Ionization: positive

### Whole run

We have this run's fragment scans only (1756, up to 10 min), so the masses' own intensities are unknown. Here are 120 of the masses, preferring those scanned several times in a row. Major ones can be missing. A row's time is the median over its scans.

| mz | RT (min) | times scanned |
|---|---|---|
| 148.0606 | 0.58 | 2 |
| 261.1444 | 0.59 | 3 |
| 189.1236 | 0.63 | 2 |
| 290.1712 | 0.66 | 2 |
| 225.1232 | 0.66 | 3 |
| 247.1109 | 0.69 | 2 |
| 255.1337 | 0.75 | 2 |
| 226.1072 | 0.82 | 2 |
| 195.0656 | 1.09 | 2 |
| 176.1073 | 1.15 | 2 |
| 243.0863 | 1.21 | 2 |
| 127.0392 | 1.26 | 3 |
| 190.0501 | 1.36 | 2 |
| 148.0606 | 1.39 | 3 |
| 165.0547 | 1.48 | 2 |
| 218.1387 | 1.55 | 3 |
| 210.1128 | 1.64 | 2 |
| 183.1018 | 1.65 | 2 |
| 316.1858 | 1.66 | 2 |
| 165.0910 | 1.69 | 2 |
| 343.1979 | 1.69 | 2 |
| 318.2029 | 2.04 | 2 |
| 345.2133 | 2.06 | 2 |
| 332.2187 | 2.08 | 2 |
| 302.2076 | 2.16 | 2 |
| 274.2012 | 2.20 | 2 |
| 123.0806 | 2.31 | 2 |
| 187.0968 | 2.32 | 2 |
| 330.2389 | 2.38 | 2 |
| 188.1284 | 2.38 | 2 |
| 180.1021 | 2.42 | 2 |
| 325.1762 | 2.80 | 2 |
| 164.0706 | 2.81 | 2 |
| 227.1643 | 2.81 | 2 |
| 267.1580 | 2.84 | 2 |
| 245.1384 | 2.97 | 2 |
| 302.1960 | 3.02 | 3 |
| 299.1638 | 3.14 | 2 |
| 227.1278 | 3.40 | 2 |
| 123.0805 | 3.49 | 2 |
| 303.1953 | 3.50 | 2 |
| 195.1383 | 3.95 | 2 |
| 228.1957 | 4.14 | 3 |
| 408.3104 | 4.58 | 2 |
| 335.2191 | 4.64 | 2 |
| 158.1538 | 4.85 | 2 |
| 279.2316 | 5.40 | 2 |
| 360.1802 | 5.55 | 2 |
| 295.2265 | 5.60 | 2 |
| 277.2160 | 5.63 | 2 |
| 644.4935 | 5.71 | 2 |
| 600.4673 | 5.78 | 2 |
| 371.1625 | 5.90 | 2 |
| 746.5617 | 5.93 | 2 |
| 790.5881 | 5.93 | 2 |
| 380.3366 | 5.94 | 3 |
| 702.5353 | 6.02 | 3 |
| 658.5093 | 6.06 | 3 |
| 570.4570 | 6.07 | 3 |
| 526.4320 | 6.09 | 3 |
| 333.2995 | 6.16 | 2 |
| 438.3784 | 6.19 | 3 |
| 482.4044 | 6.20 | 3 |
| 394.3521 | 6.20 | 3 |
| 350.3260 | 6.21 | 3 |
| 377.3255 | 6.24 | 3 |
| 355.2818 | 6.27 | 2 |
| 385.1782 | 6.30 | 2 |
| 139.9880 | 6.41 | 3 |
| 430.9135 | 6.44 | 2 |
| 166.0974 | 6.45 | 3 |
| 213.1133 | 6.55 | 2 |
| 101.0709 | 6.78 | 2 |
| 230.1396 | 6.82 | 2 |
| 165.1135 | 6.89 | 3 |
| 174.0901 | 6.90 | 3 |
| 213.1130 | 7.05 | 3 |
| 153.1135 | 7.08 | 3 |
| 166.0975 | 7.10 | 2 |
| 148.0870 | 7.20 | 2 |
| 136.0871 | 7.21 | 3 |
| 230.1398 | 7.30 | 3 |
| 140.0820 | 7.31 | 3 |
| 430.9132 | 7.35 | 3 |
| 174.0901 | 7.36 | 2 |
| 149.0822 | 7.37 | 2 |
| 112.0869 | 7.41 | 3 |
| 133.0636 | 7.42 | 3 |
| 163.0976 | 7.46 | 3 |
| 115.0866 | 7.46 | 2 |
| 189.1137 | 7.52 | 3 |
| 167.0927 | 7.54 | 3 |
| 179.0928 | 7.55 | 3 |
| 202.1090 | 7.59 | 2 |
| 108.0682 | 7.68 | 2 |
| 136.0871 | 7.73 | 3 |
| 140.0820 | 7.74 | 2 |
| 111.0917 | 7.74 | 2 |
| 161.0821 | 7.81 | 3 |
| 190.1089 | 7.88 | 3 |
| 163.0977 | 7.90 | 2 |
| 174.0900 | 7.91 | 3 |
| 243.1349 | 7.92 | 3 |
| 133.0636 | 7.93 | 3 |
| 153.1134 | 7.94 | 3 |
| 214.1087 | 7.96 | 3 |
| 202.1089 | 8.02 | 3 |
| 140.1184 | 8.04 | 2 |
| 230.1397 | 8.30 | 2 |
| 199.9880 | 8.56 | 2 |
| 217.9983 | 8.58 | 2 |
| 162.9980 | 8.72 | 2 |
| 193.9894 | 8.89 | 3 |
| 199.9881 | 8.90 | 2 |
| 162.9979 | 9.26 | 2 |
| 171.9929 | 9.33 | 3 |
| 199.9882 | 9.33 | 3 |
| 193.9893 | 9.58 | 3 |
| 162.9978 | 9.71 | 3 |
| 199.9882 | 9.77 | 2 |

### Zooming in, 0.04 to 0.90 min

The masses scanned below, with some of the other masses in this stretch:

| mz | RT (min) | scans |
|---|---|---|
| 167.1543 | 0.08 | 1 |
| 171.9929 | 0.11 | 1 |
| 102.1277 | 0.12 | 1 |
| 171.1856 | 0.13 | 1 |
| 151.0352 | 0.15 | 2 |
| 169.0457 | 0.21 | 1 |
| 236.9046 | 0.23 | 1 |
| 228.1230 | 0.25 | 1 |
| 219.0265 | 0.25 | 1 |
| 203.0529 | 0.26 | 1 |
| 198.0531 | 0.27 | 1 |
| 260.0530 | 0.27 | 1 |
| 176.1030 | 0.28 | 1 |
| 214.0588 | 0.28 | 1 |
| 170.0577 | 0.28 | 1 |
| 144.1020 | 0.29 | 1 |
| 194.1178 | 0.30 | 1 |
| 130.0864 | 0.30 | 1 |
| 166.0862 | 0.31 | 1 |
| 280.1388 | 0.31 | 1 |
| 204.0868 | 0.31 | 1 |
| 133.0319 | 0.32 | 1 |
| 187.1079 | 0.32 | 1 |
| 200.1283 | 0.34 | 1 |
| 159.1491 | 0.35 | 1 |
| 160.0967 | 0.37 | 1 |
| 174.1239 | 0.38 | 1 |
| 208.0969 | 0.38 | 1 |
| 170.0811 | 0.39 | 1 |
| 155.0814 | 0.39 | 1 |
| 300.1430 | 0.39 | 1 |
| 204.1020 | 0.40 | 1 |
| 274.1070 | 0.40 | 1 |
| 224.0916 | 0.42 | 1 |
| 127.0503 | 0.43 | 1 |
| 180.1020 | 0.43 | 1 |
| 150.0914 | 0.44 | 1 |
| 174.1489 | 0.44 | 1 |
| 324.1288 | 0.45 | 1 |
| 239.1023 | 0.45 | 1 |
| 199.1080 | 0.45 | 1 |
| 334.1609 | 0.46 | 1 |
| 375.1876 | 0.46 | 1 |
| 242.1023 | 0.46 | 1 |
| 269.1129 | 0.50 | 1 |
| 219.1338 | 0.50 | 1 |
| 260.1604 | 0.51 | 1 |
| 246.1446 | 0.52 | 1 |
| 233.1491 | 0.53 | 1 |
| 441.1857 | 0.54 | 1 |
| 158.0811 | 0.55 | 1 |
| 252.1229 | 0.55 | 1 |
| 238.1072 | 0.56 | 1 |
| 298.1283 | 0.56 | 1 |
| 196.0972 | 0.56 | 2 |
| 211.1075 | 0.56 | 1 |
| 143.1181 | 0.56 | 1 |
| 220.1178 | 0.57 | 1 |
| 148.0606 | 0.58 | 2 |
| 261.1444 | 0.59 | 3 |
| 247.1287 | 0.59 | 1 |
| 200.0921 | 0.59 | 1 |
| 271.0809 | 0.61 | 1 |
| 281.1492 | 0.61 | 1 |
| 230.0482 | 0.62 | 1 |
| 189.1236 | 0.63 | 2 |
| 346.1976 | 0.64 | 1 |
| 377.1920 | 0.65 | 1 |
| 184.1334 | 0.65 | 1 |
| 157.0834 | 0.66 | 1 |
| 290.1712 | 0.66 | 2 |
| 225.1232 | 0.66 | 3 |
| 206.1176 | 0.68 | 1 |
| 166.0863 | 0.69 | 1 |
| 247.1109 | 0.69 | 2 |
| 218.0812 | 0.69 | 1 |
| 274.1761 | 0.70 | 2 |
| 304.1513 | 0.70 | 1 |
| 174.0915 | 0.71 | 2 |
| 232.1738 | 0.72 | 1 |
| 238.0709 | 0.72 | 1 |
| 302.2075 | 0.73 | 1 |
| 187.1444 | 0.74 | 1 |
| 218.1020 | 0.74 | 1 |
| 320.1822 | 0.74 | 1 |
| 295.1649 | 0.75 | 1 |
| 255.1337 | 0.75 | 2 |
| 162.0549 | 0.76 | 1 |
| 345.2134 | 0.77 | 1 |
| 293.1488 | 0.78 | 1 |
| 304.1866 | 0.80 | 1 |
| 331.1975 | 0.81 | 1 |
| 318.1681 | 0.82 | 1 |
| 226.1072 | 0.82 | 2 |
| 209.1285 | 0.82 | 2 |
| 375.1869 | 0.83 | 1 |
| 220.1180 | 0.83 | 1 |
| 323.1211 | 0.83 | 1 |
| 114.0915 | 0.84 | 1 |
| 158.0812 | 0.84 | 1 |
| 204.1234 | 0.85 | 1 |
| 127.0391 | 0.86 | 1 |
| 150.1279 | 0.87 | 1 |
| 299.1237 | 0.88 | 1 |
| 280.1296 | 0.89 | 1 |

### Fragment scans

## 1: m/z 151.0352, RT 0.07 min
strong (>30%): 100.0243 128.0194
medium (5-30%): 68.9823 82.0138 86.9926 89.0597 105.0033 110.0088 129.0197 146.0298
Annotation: Probably not a sample metabolite as such: magnesium adduct ion, MgC5H7N2O2+.

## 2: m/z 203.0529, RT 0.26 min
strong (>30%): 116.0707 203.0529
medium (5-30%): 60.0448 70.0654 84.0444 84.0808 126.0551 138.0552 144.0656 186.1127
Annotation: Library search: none. No confident formula. Fragments with one fitting formula: 138.0552 C7H8NO2+, 126.0551 C6H8NO2+, 84.0444 C4H6NO+, 60.0448 C2H6NO+.

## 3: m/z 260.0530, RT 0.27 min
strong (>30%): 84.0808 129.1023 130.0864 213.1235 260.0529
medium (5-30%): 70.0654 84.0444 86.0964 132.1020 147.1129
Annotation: Best ion formula, uncertain: C6H15NO8P+. This spectrum alone may not be enough to confirm it.
Chance of each structure for C6H14NO8P [M+H]+: glycero-3-phosphoserine, NC(COP(=O)(O)OCC(O)CO)C(=O)O, p=46%; something else, p=54%
Peak formulas, by exact mass: 70.0654 C4H8N+; 84.0444 C4H6NO+; 84.0808 C5H10N+; 86.0964 C5H12N+; 130.0864 C6H12NO2+; 260.0529 C6H15NO8P+ precursor

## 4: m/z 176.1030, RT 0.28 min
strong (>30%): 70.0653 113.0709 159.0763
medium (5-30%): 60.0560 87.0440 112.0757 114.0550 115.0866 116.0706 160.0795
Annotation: [M+H]+, C6H13N3O3, NC(=O)NCCCC(N)C(=O)O, Citrulline [level 2].
Peak formulas, by exact mass: 70.0653 C4H8N+; 113.0709 C5H9N2O+; 114.0550 C5H8NO2+; 115.0866 C5H11N2O+; 116.0706 C5H10NO2+; 159.0763 C6H11N2O3+

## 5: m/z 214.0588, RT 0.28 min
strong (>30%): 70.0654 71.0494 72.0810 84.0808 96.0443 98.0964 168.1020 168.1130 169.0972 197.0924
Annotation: Comes out with scan 4, and together they fit one molecule, C6H13N3O3, as [M+H]+ there and [M+K]+ here. The ion is then C6H13KN3O3+.
Chance of each structure for C6H13N3O3 [M+K]+: Citrulline, NC(=O)NCCCC(N)C(=O)O, p=17%; something else, p=83%
Peak formulas, by exact mass: 70.0654 C4H8N+; 71.0494 C4H7O+; 72.0810 C4H10N+; 84.0808 C5H10N+; 96.0443 C5H6NO+; 98.0964 C6H12N+

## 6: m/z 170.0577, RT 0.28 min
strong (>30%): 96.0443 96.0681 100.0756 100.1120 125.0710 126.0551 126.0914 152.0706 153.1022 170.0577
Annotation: Best ion formula, uncertain: C6H13KNO2+. This ion alone may not settle the call.

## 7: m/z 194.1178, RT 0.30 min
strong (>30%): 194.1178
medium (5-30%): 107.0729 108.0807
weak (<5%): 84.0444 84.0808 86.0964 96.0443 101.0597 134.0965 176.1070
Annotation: C11H16NO2+; most likely C11H15NO2 as [M+H]+. No structure assigned.
Peak formulas, by exact mass: 84.0444 C4H6NO+; 84.0808 C5H10N+; 86.0964 C5H12N+; 96.0443 C5H6NO+; 101.0597 C5H9O2+; 107.0729 C7H9N+•; 108.0807 C7H10N+; 134.0965 C9H12N+; 176.1070 C11H14NO+; 194.1178 C11H16NO2+ precursor

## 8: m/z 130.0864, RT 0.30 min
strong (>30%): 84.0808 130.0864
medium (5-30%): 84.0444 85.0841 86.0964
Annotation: Tentatively Pipecolic acid, O=C(O)C1CCCCN1 (C6H11NO2, [M+H]+).
Chance of each structure for C6H11NO2 [M+H]+: Pipecolic acid, O=C(O)C1CCCCN1, p=69%; something else, p=31%
Peak formulas, by exact mass: 84.0444 C4H6NO+; 84.0808 C5H10N+; 86.0964 C5H12N+; 130.0864 C6H12NO2+ precursor

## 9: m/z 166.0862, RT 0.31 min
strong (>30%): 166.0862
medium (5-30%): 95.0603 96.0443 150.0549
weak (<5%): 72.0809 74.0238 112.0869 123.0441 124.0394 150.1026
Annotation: C9H12NO2+; most likely C9H11NO2 as [M+H]+. No structure assigned.
Chance of each structure for C9H11NO2 [M+H]+: 4-(Dimethylamino)benzoic acid, CN(C)c1ccc(C(=O)O)cc1, p=11%; something else, p=89%
Peak formulas, by exact mass: 74.0238 C2H4NO2+; 96.0443 C5H6NO+; 123.0441 C7H7O2+; 124.0394 C6H6NO2+; 150.0549 C8H8NO2+; 166.0862 C9H12NO2+ precursor

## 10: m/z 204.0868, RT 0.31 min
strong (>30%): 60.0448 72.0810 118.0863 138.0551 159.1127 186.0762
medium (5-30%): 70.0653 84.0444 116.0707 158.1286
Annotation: C8H14NO5+; most likely C8H13NO5 as [M+H]+. No structure assigned.
Peak formulas, by exact mass: 60.0448 C2H6NO+; 70.0653 C4H8N+; 72.0810 C4H10N+; 84.0444 C4H6NO+; 116.0707 C5H10NO2+; 118.0863 C5H12NO2+; 138.0551 C7H8NO2+; 186.0762 C8H12NO4+

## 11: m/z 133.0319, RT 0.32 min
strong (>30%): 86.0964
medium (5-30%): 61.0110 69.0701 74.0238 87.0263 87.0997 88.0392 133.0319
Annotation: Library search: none. No confident formula. Mass differences fit CH2O2 to 87.0263. Fragments with one fitting formula: 69.0701 C5H9+.

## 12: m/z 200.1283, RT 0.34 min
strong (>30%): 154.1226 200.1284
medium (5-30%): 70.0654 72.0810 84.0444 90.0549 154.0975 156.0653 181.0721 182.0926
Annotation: C10H18NO3+; most likely C10H17NO3 as [M+H]+. No structure assigned.
Peak formulas, by exact mass: 70.0654 C4H8N+; 72.0810 C4H10N+; 84.0444 C4H6NO+; 90.0549 C3H8NO2+; 154.1226 C9H16NO+; 156.0653 C7H10NO3+; 200.1284 C10H18NO3+ precursor

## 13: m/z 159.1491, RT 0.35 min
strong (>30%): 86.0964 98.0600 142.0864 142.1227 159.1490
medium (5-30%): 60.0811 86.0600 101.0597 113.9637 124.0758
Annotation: [M+H]+ of C8H18N2O, probably C3:0 Cadaverine, CCC(=O)NCCCCCN. Much of the strong signal is not assigned to this ion.

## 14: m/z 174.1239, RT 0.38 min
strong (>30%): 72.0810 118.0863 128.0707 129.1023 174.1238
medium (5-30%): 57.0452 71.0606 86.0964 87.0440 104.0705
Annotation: C7H16N3O2+; most likely C7H15N3O2 as [M+H]+. No structure assigned.
Chance of each structure for C7H15N3O2 [M+H]+: CN=C(N)NC(C(=O)O)C(C)C (in silico), p=5%; CN=C(NC)NCCCC(=O)O (in silico), p=4%; NIO, CC(=N)NCCCC(N)C(=O)O, p=4%; something else, p=87%
Peak formulas, by exact mass: 57.0452 C2H5N2+; 71.0606 C3H7N2+; 72.0810 C4H10N+; 86.0964 C5H12N+; 87.0440 C4H7O2+; 104.0705 C4H10NO2+; 118.0863 C5H12NO2+; 128.0707 C6H10NO2+; 129.1023 C6H13N2O+; 174.1238 C7H16N3O2+ precursor

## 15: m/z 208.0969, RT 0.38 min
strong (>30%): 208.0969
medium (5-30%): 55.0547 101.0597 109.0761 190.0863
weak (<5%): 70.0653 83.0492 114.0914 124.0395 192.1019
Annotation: C11H14NO3+; most likely C11H13NO3 as [M+H]+. No structure assigned.
Peak formulas, by exact mass: 55.0547 C4H7+; 70.0653 C4H8N+; 83.0492 C5H7O+; 101.0597 C5H9O2+; 124.0395 C6H6NO2+; 190.0863 C11H12NO2+; 208.0969 C11H14NO3+ precursor

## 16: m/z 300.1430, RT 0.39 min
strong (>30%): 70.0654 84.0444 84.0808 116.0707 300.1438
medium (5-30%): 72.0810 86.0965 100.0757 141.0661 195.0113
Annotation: Best ion formula, uncertain: C14H22NO6+. This scan alone may not settle the call.
Peak formulas, by exact mass: 70.0654 C4H8N+; 72.0810 C4H10N+; 84.0444 C4H6NO+; 84.0808 C5H10N+; 86.0965 C5H12N+; 100.0757 C5H10NO+; 116.0707 C5H10NO2+; 300.1438 C14H22NO6+ precursor

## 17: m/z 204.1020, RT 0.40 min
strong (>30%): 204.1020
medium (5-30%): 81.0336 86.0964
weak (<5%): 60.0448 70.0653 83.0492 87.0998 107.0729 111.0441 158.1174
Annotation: Best ion formula, uncertain: C12H14NO2+.

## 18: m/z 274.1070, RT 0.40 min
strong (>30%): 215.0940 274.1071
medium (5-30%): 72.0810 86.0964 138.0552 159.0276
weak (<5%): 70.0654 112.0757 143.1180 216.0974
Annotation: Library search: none. No confident formula. Fragments with one fitting formula: 143.1180 C7H15N2O+, 138.0552 C7H8NO2+, 112.0757 C6H10NO+, 86.0964 C5H12N+, 72.0810 C4H10N+, 70.0654 C4H8N+.

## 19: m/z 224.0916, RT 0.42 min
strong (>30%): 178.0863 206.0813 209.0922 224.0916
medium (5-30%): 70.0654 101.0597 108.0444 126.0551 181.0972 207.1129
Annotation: C11H14NO4+; most likely C11H13NO4 as [M+H]+. No structure assigned.
Peak formulas, by exact mass: 70.0654 C4H8N+; 101.0597 C5H9O2+; 108.0444 C6H6NO+; 126.0551 C6H8NO2+; 178.0863 C10H12NO2+; 206.0813 C11H12NO3+; 224.0916 C11H14NO4+ precursor

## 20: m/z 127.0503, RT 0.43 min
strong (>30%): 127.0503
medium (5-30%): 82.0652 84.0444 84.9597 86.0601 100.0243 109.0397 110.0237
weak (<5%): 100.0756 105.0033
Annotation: Tentatively Thymine, Cc1cnc(O)nc1O (C5H6N2O2, [M+H]+).

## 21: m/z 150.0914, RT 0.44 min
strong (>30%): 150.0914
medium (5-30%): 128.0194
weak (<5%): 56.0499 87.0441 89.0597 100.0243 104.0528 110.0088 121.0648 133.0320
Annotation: The ion is C9H12NO+. This ion alone may not settle the call.

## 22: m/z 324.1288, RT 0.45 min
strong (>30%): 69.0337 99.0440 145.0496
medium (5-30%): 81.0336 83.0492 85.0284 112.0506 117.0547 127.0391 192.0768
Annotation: Best ion formula, uncertain: C12H22NO9+.
Peak formulas, by exact mass: 69.0337 C4H5O+; 81.0336 C5H5O+; 83.0492 C5H7O+; 85.0284 C4H5O2+; 99.0440 C5H7O2+; 117.0547 C5H9O3+; 127.0391 C6H7O3+; 145.0496 C6H9O4+

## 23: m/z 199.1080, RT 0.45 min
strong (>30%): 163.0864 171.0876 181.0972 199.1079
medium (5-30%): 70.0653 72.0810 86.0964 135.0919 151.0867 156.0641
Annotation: C9H15N2O3+; most likely C9H14N2O3 as [M+H]+. No structure assigned.
Chance of each structure for C9H14N2O3 [M+H]+: 2-Methyl-3-(2',3',4'-trihydroxybutyl)pyrazine, Cc1nccnc1CC(O)C(O)CO, p=8%; 4-(6-methylpyrazin-2-yl)butane-1,2,3-triol, Cc1cncc(CC(O)C(O)CO)n1, p=4%; something else, p=88%
Peak formulas, by exact mass: 70.0653 C4H8N+; 72.0810 C4H10N+; 86.0964 C5H12N+; 135.0919 C8H11N2+; 151.0867 C8H11N2O+; 163.0864 C9H11N2O+; 181.0972 C9H13N2O2+; 199.1079 C9H15N2O3+ precursor

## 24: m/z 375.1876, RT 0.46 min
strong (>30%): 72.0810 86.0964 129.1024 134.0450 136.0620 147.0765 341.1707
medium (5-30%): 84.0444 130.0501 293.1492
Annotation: Tentatively Leu-Asp-Gln, CC(C)CC(N)C(=O)NC(CC(=O)O)C(=O)NC(CCC(N)=O)C(=O)O or a related isomer (C15H26N4O7, [M+H]+).
Peak formulas, by exact mass: 72.0810 C4H10N+; 84.0444 C4H6NO+; 86.0964 C5H12N+; 129.1024 C6H13N2O+; 130.0501 C5H8NO3+; 134.0450 C4H8NO4+; 147.0765 C5H11N2O3+

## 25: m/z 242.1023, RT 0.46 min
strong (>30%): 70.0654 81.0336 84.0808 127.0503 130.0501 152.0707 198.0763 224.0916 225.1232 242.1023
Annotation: C11H16NO5+; most likely C11H15NO5 as [M+H]+. No structure assigned.
Chance of each structure for C11H15NO5 [M+H]+: 2-[[(2E,4E)-hexa-2,4-dienoyl]amino]pentanedioic acid, CC=CC=CC(=O)NC(CCC(=O)O)C(=O)O, p=31%; O=C(O)CCCC(NCc1ccco1)C(=O)O, p=7%; O=C(O)CC=CCC(=O)N1CCCC1C(=O)O (in silico), p=4%; something else, p=58%
Peak formulas, by exact mass: 70.0654 C4H8N+; 81.0336 C5H5O+; 84.0808 C5H10N+; 130.0501 C5H8NO3+; 152.0707 C8H10NO2+; 198.0763 C9H12NO4+; 224.0916 C11H14NO4+; 242.1023 C11H16NO5+ precursor

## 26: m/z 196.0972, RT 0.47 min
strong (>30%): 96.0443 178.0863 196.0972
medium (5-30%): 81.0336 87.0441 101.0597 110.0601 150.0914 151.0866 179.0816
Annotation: C10H14NO3+; most likely C10H13NO3 as [M+H]+. No structure assigned.
Peak formulas, by exact mass: 81.0336 C5H5O+; 87.0441 C4H7O2+; 96.0443 C5H6NO+; 101.0597 C5H9O2+; 110.0601 C6H8NO+; 150.0914 C9H12NO+; 178.0863 C10H12NO2+; 196.0972 C10H14NO3+ precursor

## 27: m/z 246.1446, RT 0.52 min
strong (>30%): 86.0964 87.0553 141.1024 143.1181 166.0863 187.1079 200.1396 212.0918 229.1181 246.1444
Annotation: C10H20N3O4+; most likely C10H19N3O4 as [M+H]+. No structure assigned.
Chance of each structure for C10H19N3O4 [M+H]+: Asparaginyl-Isoleucine, CCC(C)C(NC(=O)C(N)CC(N)=O)C(=O)O, p=18%; Asn-Leu, CC(C)CC(NC(=O)C(N)CC(N)=O)C(=O)O, p=4%; something else, p=78%
Peak formulas, by exact mass: 86.0964 C5H12N+; 87.0553 C3H7N2O+; 141.1024 C7H13N2O+; 143.1181 C7H15N2O+; 166.0863 C9H12NO2+; 187.1079 C8H15N2O3+; 200.1396 C9H18N3O2+; 229.1181 C10H17N2O4+; 246.1444 C10H20N3O4+ precursor

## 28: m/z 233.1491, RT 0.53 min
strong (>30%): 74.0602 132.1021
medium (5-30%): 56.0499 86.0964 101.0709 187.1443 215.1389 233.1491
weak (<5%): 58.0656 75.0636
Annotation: C10H21N2O4+; most likely C10H20N2O4 as [M+H]+. No structure assigned.
Peak formulas, by exact mass: 56.0499 C3H6N+; 58.0656 C3H8N+; 74.0602 C3H8NO+; 86.0964 C5H12N+; 101.0709 C4H9N2O+; 132.1021 C6H14NO2+; 187.1443 C9H19N2O2+; 215.1389 C10H19N2O3+; 233.1491 C10H21N2O4+ precursor

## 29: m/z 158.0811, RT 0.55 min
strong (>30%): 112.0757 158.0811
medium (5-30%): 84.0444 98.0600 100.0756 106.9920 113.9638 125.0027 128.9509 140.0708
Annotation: C7H12NO3+; most likely C7H11NO3 as [M+H]+. No structure assigned.
Chance of each structure for C7H11NO3 [M+H]+: N-acetylproline, CC(=O)N1CCCC1C(=O)O, p=14%; something else, p=86%
Peak formulas, by exact mass: 84.0444 C4H6NO+; 98.0600 C5H8NO+; 100.0756 C5H10NO+; 112.0757 C6H10NO+; 140.0708 C7H10NO2+; 158.0811 C7H12NO3+ precursor

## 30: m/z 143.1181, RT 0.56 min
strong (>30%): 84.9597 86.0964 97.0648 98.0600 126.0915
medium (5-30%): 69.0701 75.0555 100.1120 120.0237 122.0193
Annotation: Best ion formula, uncertain: C7H15N2O+.
Peak formulas, by exact mass: 69.0701 C5H9+; 75.0555 C2H7N2O+; 86.0964 C5H12N+; 97.0648 C6H9O+; 98.0600 C5H8NO+; 100.1120 C6H14N+; 126.0915 C7H12NO+

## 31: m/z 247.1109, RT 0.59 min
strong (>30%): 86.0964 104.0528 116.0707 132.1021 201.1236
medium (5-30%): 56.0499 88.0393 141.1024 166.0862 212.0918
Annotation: Tentatively Methionylproline, CSCCC(N)C(=O)N1CCCC1C(=O)O or a related isomer (C10H18N2O3S, [M+H]+).
Peak formulas, by exact mass: 56.0499 C3H6N+; 86.0964 C5H12N+; 88.0393 C3H6NO2+; 104.0528 C4H10NS+; 116.0707 C5H10NO2+; 132.1021 C6H14NO2+; 141.1024 C7H13N2O+; 166.0862 C9H12NO2+; 201.1236 C9H17N2O3+

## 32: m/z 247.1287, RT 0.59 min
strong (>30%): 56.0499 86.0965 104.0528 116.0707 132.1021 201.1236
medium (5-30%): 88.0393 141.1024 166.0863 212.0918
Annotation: Tentatively Asp-Ile, CCC(C)C(NC(=O)C(N)CC(=O)O)C(=O)O or a related isomer (C10H18N2O5, [M+H]+).
Peak formulas, by exact mass: 56.0499 C3H6N+; 86.0965 C5H12N+; 88.0393 C3H6NO2+; 116.0707 C5H10NO2+; 132.1021 C6H14NO2+; 141.1024 C7H13N2O+; 166.0863 C9H12NO2+; 201.1236 C9H17N2O3+; 212.0918 C10H14NO4+

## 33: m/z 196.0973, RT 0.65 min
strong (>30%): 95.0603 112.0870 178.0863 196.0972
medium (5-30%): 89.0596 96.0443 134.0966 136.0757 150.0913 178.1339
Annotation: Best ion formula, uncertain: C10H14NO3+. This scan alone may not settle the call.

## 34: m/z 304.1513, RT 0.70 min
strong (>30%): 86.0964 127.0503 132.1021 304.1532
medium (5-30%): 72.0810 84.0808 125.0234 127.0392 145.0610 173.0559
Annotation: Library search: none. No confident formula. Fragments with one fitting formula: 173.0559 C6H9N2O4+, 145.0610 C5H9N2O3+, 132.1021 C6H14NO2+, 127.0503 C5H7N2O2+, 127.0392 C6H7O3+, 125.0234 C6H5O3+, 86.0964 C5H12N+, 84.0808 C5H10N+, 72.0810 C4H10N+.

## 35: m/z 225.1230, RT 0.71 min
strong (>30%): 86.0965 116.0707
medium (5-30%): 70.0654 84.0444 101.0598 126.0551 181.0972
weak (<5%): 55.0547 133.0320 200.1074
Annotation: C11H17N2O3+; most likely C11H16N2O3 as [M+H]+. No structure assigned.
Peak formulas, by exact mass: 70.0654 C4H8N+; 84.0444 C4H6NO+; 86.0965 C5H12N+; 101.0598 C5H9O2+; 116.0707 C5H10NO2+; 126.0551 C6H8NO2+; 181.0972 C9H13N2O2+

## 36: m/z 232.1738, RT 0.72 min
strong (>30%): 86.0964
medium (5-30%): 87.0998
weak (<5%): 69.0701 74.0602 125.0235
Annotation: Tentatively H-Ile-Val-OH, CCC(C)C(N)C(=O)NC(C(=O)O)C(C)C or a related isomer (C11H22N2O3, [M+H]+). The selected precursor is its M+1 isotope peak.

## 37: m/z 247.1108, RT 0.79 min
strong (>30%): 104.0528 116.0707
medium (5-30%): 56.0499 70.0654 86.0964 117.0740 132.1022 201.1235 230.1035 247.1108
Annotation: Likely Methionylproline, CSCCC(N)C(=O)N1CCCC1C(=O)O or a close isomer (C10H18N2O3S, [M+H]+). Class: Carboxylic acids and derivatives.
Peak formulas, by exact mass: 56.0499 C3H6N+; 70.0654 C4H8N+; 86.0964 C5H12N+; 104.0528 C4H10NS+; 116.0707 C5H10NO2+; 132.1022 C6H14NO2+; 201.1235 C9H17N2O3+; 247.1108 C10H19N2O3S+ precursor

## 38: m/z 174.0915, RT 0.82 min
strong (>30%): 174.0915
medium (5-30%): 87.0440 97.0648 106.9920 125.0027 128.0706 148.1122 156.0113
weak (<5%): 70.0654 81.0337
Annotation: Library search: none. No confident formula. Fragments with one fitting formula: 81.0337 C5H5O+.

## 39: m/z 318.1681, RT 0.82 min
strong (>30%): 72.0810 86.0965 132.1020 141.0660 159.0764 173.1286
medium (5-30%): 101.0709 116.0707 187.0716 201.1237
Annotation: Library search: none. No confident formula. Fragments with one fitting formula: 173.1286 C8H17N2O2+, 141.0660 C6H9N2O2+, 132.1020 C6H14NO2+, 116.0707 C5H10NO2+, 101.0709 C4H9N2O+, 86.0965 C5H12N+, 72.0810 C4H10N+.

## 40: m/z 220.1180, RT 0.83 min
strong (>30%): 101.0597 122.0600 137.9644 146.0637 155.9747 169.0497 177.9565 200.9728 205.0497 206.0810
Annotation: The ion is C9H18NO5+. This scan alone may not settle the call. Much of the strong signal is not assigned to this ion.

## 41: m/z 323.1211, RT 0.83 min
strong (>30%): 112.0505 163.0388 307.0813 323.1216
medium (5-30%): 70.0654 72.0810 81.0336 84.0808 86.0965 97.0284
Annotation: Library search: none. No confident formula. Fragments with one fitting formula: 112.0505 C4H6N3O+, 97.0284 C5H5O2+, 86.0965 C5H12N+, 84.0808 C5H10N+, 81.0336 C5H5O+, 72.0810 C4H10N+, 70.0654 C4H8N+.

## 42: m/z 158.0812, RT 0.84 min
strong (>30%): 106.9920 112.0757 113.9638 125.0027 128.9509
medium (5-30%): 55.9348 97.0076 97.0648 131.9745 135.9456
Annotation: C7H12NO3+; most likely C7H11NO3 as [M+H]+. No structure assigned. Much of the strong signal is not assigned to this ion.

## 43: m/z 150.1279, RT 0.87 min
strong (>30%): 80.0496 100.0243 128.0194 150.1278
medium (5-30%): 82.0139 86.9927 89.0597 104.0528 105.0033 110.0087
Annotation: Best ion formula, uncertain: C10H16N+. This spectrum alone may not be enough to confirm it. Much of the strong signal is not assigned to this ion.

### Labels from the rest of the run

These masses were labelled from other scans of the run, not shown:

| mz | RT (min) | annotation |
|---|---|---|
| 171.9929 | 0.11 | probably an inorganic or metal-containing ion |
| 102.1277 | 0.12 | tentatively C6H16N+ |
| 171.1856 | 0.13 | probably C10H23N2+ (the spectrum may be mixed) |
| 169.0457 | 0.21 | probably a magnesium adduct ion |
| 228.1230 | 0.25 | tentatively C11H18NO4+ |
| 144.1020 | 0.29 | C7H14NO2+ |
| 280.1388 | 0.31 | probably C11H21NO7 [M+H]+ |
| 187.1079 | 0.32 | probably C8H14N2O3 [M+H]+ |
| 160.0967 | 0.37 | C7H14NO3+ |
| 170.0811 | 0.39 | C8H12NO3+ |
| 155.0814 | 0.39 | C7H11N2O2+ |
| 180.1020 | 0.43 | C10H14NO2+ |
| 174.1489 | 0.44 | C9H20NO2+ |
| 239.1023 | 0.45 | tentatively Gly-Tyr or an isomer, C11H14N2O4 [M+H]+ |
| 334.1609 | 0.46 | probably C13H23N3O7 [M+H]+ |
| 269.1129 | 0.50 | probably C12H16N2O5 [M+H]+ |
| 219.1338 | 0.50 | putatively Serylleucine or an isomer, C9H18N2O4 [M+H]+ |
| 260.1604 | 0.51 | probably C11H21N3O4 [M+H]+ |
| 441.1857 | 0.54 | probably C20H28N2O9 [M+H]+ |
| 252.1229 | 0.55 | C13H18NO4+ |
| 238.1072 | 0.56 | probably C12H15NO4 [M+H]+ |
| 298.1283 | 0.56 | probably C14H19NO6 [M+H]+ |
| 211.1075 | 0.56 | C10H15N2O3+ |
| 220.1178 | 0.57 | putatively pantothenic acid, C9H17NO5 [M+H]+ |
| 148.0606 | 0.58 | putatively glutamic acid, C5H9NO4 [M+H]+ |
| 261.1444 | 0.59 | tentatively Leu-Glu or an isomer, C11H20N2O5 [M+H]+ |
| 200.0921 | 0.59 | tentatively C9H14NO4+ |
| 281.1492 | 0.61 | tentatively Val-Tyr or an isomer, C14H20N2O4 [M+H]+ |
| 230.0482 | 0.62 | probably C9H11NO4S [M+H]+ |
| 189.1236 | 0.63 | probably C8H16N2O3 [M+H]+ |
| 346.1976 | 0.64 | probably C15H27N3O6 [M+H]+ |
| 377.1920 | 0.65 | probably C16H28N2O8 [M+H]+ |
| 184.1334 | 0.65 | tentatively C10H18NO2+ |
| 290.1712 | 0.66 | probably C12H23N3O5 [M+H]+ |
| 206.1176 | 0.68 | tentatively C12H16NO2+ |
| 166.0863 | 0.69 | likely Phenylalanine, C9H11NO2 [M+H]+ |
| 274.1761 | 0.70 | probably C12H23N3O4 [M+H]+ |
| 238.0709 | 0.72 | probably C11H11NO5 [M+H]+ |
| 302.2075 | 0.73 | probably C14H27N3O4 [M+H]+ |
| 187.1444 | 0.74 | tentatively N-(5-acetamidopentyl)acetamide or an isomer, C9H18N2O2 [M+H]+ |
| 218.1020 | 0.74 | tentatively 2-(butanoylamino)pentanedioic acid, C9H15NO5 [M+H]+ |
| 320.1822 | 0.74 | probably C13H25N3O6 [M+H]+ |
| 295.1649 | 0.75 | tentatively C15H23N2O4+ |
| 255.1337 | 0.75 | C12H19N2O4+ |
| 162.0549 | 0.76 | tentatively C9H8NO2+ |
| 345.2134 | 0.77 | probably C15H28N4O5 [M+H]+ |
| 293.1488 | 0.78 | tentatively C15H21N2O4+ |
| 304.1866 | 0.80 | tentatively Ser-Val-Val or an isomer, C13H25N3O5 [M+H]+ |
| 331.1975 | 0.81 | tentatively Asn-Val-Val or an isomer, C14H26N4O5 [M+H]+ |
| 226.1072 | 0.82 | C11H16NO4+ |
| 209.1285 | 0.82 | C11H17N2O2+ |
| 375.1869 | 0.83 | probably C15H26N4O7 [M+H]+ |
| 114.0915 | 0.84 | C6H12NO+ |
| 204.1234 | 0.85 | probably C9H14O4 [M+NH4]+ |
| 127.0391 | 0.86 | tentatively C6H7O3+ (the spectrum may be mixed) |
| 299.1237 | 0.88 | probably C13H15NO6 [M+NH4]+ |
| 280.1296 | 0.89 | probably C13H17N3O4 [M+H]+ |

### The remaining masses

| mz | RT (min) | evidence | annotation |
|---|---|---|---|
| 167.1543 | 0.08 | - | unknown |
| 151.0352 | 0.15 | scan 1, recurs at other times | probably a magnesium adduct ion (perhaps background, or a peak's tail) |
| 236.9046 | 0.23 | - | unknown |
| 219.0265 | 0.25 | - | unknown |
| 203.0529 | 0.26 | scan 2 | unknown |
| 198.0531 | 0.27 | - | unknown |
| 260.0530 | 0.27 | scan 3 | tentatively C6H15NO8P+ |
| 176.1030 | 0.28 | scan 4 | putatively Citrulline, C6H13N3O3 [M+H]+ |
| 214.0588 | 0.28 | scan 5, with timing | probably [M+K]+ of the molecule that gives 176.1030 (putatively Citrulline) |
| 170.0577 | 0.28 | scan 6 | tentatively C6H13KNO2+ |
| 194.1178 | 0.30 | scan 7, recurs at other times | probably C11H15NO2 [M+H]+ (perhaps background, or a peak's tail) |
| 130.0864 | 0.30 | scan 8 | tentatively Pipecolic acid, C6H11NO2 [M+H]+ |
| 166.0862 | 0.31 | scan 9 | probably C9H11NO2 [M+H]+ |
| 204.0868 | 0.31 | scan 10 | probably C8H13NO5 [M+H]+ |
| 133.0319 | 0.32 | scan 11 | unknown |
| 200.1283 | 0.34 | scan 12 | probably C10H17NO3 [M+H]+ |
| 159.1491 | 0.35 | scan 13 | likely C3:0 Cadaverine, C8H18N2O [M+H]+ (the spectrum may be mixed) |
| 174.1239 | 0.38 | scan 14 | probably C7H15N3O2 [M+H]+ |
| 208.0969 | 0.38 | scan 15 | probably C11H13NO3 [M+H]+ |
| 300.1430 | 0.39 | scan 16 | tentatively C14H22NO6+ |
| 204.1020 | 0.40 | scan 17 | tentatively C12H14NO2+ |
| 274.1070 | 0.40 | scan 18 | unknown |
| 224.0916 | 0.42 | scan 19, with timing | probably [M+H-H2O]+ of the molecule that gives 242.1023 (C11H15NO5) |
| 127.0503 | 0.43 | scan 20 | tentatively Thymine, C5H6N2O2 [M+H]+ |
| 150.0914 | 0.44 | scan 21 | probably C9H12NO+ |
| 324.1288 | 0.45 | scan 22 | tentatively C12H22NO9+ |
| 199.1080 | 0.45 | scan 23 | probably C9H14N2O3 [M+H]+ |
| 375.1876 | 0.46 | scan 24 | tentatively Leu-Asp-Gln or an isomer, C15H26N4O7 [M+H]+ |
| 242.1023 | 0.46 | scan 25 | probably C11H15NO5 [M+H]+ |
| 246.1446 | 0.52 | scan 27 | probably C10H19N3O4 [M+H]+ |
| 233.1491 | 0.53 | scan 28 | probably C10H20N2O4 [M+H]+ |
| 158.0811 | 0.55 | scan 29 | probably C7H11NO3 [M+H]+ |
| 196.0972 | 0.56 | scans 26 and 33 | probably C10H13NO3 [M+H]+ |
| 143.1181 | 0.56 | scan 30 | tentatively C7H15N2O+ |
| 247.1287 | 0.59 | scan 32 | tentatively Asp-Ile or an isomer, C10H18N2O5 [M+H]+ |
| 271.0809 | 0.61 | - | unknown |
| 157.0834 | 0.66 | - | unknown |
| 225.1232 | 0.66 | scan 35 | probably C11H16N2O3 [M+H]+ |
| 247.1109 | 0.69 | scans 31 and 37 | likely Methionylproline or an isomer, C10H18N2O3S [M+H]+ |
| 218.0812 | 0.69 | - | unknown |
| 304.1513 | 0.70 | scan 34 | unknown |
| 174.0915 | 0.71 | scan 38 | unknown |
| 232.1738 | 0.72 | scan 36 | perhaps an isotope peak of C11H23N2O3+ |
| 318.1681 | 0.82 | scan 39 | unknown |
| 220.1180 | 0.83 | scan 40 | probably C9H18NO5+ (the spectrum may be mixed) |
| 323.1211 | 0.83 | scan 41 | unknown |
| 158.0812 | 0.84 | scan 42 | probably C7H11NO3 [M+H]+ (the spectrum may be mixed) |
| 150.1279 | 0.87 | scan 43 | tentatively C10H16N+ (the spectrum may be mixed) |

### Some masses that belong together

- At 0.28 min, 2 masses probably come from one molecule, putatively Citrulline (C6H13N3O3): 176.1030 [M+H]+ and 214.0588 [M+K]+.
- At 0.46 min, 2 masses probably come from one molecule, C11H15NO5: 242.1023 [M+H]+ and 224.0916 [M+H-H2O]+.